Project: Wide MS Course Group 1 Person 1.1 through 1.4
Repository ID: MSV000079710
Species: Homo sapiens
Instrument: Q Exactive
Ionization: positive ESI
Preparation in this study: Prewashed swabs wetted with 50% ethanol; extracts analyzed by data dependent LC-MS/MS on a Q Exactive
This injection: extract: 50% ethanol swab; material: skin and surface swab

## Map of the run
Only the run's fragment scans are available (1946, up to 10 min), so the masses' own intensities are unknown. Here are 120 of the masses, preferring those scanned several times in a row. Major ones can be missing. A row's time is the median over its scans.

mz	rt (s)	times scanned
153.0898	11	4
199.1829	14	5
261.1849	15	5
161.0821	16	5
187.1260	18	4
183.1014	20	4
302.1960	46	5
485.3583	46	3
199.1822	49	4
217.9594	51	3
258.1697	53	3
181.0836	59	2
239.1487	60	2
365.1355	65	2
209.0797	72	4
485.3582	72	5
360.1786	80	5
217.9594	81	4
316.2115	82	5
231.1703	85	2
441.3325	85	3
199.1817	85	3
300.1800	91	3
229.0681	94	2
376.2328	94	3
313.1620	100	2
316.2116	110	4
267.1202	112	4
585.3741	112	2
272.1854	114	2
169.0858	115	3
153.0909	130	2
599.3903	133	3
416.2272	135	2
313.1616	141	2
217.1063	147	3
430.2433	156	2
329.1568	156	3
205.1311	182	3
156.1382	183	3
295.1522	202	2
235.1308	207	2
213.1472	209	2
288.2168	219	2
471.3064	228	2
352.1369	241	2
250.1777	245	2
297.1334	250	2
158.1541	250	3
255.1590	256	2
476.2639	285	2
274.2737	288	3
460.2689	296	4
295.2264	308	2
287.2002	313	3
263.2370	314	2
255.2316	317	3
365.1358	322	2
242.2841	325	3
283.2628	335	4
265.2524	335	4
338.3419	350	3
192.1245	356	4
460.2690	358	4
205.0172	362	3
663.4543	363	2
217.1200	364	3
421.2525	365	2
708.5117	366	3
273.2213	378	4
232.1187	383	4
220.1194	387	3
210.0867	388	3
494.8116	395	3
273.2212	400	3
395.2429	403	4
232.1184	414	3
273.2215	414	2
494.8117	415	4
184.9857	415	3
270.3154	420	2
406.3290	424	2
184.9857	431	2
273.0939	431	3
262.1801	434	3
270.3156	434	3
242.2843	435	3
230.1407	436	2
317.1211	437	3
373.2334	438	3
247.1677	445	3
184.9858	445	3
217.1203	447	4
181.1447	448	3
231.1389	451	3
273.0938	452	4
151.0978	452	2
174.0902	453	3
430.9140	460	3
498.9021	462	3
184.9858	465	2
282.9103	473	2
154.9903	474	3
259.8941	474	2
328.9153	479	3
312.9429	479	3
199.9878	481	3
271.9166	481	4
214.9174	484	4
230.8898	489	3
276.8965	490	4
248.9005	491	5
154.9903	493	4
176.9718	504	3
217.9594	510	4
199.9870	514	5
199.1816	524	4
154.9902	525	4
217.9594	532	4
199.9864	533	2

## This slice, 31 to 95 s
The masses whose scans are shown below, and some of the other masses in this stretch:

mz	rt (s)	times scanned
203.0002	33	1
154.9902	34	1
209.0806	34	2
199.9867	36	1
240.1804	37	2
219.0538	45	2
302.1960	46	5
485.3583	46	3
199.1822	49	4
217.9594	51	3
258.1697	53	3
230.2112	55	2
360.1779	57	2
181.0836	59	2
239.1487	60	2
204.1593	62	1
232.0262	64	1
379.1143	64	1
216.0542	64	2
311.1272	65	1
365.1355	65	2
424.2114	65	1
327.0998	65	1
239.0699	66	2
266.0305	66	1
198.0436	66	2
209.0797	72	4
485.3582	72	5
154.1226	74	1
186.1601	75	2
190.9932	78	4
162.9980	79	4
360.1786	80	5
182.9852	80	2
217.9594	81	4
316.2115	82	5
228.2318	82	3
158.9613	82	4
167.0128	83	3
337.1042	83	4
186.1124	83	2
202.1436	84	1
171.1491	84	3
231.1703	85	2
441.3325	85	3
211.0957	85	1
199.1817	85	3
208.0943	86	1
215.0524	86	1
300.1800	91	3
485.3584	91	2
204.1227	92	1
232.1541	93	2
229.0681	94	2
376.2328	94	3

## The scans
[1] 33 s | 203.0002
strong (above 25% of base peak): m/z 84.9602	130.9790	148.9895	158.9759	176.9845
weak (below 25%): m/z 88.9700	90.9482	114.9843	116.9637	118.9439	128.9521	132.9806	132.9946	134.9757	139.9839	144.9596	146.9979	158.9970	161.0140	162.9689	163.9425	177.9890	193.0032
Likely inorganic or metal-containing ion. Confidence 0.80.

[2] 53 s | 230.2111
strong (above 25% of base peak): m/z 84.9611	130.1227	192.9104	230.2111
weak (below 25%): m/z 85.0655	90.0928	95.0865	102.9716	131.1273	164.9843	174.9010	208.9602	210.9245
Ion C13H28NO2+, likely [M+H]+ of C13H27NO2; structure open.

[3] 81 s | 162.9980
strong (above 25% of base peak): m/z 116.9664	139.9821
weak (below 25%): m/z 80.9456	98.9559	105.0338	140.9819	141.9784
Likely inorganic or metal-containing ion. Confidence 0.80.

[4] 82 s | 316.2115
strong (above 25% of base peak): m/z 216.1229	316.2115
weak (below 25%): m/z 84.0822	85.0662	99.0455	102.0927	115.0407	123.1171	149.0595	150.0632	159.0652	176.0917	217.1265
Ion C16H30NO5+, likely [M+H]+ of C16H29NO5; structure open. This scan alone may not settle the call. Confidence 0.92.
Peaks: 123.1171: C9H15+ | 149.0595: C9H9O2+ | 159.0652: C7H11O4+ | 176.0917: C7H14NO4+ | 216.1229: C10H18NO4+ | 316.2115: C16H30NO5+ (precursor)
Structure candidates for C16H29NO5 [M+H]+, most likely first: COC(=O)CCC(=O)OCCN1C(C)(C)CC(O)CC1(C)C, p=0.44 | C=C(CC(=O)OC)OOCCN1C(C)(C)CC(O)CC1(C)C, p=0.05 | COC(=O)CCC(=O)OCCN1C(C)(C)CCC(O)C1(C)C, p=0.03 | other, p=0.48

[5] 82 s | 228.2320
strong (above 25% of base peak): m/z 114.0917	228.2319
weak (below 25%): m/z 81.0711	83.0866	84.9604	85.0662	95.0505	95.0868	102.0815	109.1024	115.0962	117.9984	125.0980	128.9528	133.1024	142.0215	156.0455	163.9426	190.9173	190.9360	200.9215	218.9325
Tentative composition C14H30NO+. This scan alone may not settle the call.

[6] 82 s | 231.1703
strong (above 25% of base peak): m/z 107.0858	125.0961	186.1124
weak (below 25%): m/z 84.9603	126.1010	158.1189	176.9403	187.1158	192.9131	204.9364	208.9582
Tentative composition C11H23N2O3+. Confidence 0.83.
Peaks: 107.0858: C8H11+ | 125.0961: C8H13O+ | 158.1189: C8H16NO2+ | 186.1124: C9H16NO3+

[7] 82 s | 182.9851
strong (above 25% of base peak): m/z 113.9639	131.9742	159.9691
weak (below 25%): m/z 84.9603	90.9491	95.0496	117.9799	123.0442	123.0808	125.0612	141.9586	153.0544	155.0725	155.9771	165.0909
Probably not a sample metabolite as such: iron adduct ion, FeC5H7N2O2+. Confidence 0.78.

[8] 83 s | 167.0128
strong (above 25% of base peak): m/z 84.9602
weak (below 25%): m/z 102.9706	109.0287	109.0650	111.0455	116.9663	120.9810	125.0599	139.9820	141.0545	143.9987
Likely inorganic or metal-containing ion. Confidence 0.80.

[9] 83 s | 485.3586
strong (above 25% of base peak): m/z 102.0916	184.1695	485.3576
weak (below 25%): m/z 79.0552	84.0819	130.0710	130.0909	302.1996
Tentatively CC1(C)CC(OC(=O)CCC(=O)OC2CC(C)(C)N(CCO)C(C)(C)C2)CC(C)(C)N1CCO (C26H48N2O6, [M+H]+). Confidence 0.66.
Peaks: 79.0552: C6H7+ | 84.0819: C5H10N+ | 102.0916: C5H12NO+ | 184.1695: C11H22NO+ | 485.3576: C26H49N2O6+ (precursor)
Structure candidates for C26H48N2O6 [M+H]+, most likely first: CC1(C)CC(OC(=O)CCC(=O)OC2CC(C)(C)N(CCO)C(C)(C)C2)CC(C)(C)N1CCO, p=0.66 | CCON1C(C)(C)CC(OC(=O)CCC(=O)OC2CC(C)(C)N(OCC)C(C)(C)C2)CC1(C)C, p=0.05 | other, p=0.29

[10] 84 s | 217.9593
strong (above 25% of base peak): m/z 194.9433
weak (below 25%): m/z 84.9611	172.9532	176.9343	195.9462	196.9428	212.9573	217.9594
Likely inorganic or metal-containing ion. Confidence 0.80.

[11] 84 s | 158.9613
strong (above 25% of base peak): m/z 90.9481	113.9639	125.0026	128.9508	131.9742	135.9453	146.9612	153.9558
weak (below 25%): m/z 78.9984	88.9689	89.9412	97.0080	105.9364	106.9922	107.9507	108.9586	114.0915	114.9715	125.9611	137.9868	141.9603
Likely salt cluster ion. Confidence 0.80.

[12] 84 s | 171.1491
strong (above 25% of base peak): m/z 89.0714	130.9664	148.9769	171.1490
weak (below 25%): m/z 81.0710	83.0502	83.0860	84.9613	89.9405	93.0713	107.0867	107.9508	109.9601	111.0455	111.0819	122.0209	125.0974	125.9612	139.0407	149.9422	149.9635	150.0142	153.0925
Tentative composition C9H19N2O+. Some main peaks are unassigned, so the spectrum may be mixed.

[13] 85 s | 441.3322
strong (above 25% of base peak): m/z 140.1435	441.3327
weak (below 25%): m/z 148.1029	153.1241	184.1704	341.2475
Formula candidates: C24H45N2O5+ 0.79. Top candidate: [M+H]+ of C24H44N2O5. Under C24H45N2O5+: fragments: 341.2475 C23H33O2+, 184.1704 C11H22NO+, 140.1435 C9H18N+. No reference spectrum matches.

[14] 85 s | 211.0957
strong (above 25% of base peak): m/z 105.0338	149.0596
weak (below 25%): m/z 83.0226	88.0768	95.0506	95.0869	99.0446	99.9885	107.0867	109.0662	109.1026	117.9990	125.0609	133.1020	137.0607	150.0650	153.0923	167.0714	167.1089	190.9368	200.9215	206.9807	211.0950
[M+H]+ of C11H14O4; a weak lead is 2-(2-Hydroxyethoxy)ethyl benzoate, O=C(OCCOCCO)c1ccccc1 or something close to it. Confidence 0.52. Class: Benzene and substituted derivatives.
Peaks: 99.0446: C5H7O2+ | 105.0338: C7H5O+ | 107.0867: C8H11+ | 125.0609: C7H9O2+ | 133.1020: C10H13+ | 137.0607: C8H9O2+ | 149.0596: C9H9O2+ | 153.0923: C9H13O2+ | 167.0714: C9H11O3+ | 211.0950: C11H15O4+ (precursor)
Structure candidates for C11H14O4 [M+H]+, most likely first: 2-(2-Hydroxyethoxy)ethyl benzoate, O=C(OCCOCCO)c1ccccc1, p=0.43 | other, p=0.57

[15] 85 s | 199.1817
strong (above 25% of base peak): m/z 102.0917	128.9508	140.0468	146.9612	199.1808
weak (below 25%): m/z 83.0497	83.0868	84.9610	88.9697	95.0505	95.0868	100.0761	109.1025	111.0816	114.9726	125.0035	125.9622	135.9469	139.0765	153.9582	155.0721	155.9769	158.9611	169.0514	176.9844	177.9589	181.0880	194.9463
Small ions: 102.0917 C5H12NO+, 100.0761 C5H10NO+, 83.0497 C5H7O+. No formula scored well. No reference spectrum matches.

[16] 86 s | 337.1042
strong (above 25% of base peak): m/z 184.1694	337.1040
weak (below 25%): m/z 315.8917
Ion formula C18H18NaO5+; adduct and structure open. Another ion of the same compound would help confirm this.

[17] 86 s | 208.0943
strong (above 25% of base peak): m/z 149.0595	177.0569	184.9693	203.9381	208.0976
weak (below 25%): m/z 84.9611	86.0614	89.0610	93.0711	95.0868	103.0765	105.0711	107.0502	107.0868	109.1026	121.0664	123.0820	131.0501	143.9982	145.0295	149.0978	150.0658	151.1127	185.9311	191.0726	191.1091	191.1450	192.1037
Tentative composition C11H14NO3+. Some main peaks are unassigned, so the spectrum may be mixed.

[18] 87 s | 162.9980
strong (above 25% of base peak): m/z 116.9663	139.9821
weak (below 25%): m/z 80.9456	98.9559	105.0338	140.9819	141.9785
Likely inorganic or metal-containing ion. Confidence 0.80.

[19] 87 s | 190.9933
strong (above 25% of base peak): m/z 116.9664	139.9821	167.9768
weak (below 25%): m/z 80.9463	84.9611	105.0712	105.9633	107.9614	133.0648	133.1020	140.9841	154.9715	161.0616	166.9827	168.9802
Likely inorganic or metal-containing ion. Confidence 0.80.

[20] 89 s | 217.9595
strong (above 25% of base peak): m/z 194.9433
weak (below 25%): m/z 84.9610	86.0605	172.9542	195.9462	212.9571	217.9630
Likely inorganic or metal-containing ion. Confidence 0.80.

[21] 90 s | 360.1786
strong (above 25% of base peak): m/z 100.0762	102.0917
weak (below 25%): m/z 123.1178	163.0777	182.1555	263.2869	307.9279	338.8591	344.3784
Small ions: 123.1178 C9H15+, 102.0917 C5H12NO+, 100.0762 C5H10NO+. No formula scored well. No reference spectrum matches.

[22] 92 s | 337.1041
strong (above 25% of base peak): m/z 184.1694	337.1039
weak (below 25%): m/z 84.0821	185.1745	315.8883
Ion formula C18H18NaO5+; adduct and structure open. Another ion of the same compound would help confirm this.

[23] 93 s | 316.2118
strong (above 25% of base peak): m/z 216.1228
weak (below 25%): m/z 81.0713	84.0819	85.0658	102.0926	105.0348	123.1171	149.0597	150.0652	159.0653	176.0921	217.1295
Formula candidates: C16H30NO5+ 0.67. Top candidate: [M+H]+ of C16H29NO5. Under C16H30NO5+: fragments: 216.1228 C10H18NO4+, 176.0921 C7H14NO4+, 159.0653 C7H11O4+, 149.0597 C9H9O2+, 123.1171 C9H15+, 102.0926 C5H12NO+, 85.0658 C5H9O+, 84.0819 C5H10N+. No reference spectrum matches.

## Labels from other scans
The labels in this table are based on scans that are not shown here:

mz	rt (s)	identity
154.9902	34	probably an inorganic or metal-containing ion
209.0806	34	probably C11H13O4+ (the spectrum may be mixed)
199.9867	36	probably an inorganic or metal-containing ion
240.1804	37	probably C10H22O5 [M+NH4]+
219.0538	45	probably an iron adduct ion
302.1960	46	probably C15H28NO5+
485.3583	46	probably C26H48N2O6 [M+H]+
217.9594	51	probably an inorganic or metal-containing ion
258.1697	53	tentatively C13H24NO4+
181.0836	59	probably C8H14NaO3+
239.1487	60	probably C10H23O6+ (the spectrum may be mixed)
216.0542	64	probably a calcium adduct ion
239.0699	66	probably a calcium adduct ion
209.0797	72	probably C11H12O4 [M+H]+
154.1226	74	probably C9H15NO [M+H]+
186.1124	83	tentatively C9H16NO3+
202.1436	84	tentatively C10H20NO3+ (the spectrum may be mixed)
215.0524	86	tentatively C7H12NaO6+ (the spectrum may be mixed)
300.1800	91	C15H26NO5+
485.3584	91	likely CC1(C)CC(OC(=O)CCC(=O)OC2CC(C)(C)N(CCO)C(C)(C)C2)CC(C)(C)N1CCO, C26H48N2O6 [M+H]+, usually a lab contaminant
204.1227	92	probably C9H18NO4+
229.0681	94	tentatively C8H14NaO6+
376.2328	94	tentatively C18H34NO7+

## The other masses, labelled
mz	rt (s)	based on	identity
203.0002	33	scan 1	probably an inorganic or metal-containing ion
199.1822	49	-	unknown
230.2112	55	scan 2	probably C13H27NO2 [M+H]+
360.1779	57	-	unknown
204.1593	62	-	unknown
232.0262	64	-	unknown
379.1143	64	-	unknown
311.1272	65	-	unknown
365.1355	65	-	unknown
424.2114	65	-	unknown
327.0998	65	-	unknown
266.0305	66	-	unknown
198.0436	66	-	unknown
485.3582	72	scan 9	tentatively CC1(C)CC(OC(=O)CCC(=O)OC2CC(C)(C)N(CCO)C(C)(C)C2)CC(C)(C)N1CCO, C26H48N2O6 [M+H]+, usually a lab contaminant
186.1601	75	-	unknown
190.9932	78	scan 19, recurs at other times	probably an inorganic or metal-containing ion (perhaps background, or a peak's tail)
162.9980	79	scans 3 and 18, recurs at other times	probably an inorganic or metal-containing ion (perhaps background, or a peak's tail)
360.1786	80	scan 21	unknown
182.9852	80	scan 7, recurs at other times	probably an iron adduct ion (perhaps background, or a peak's tail)
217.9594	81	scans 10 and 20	probably an inorganic or metal-containing ion
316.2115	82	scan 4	probably C16H29NO5 [M+H]+
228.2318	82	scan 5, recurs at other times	tentatively C14H30NO+ (perhaps background, or a peak's tail)
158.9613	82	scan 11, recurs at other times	probably a salt cluster ion (perhaps background, or a peak's tail)
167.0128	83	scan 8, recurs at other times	probably an inorganic or metal-containing ion (perhaps background, or a peak's tail)
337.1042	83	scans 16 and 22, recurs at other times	probably C18H18NaO5+ (perhaps background, or a peak's tail)
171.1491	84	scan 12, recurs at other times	tentatively C9H19N2O+ (the spectrum may be mixed) (perhaps background, or a peak's tail)
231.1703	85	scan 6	tentatively C11H23N2O3+
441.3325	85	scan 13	unknown
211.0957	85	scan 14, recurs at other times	tentatively 2-(2-Hydroxyethoxy)ethyl benzoate or an isomer, C11H14O4 [M+H]+, usually a lab contaminant (perhaps background, or a peak's tail)
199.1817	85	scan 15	unknown
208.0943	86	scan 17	tentatively C11H14NO3+ (the spectrum may be mixed)
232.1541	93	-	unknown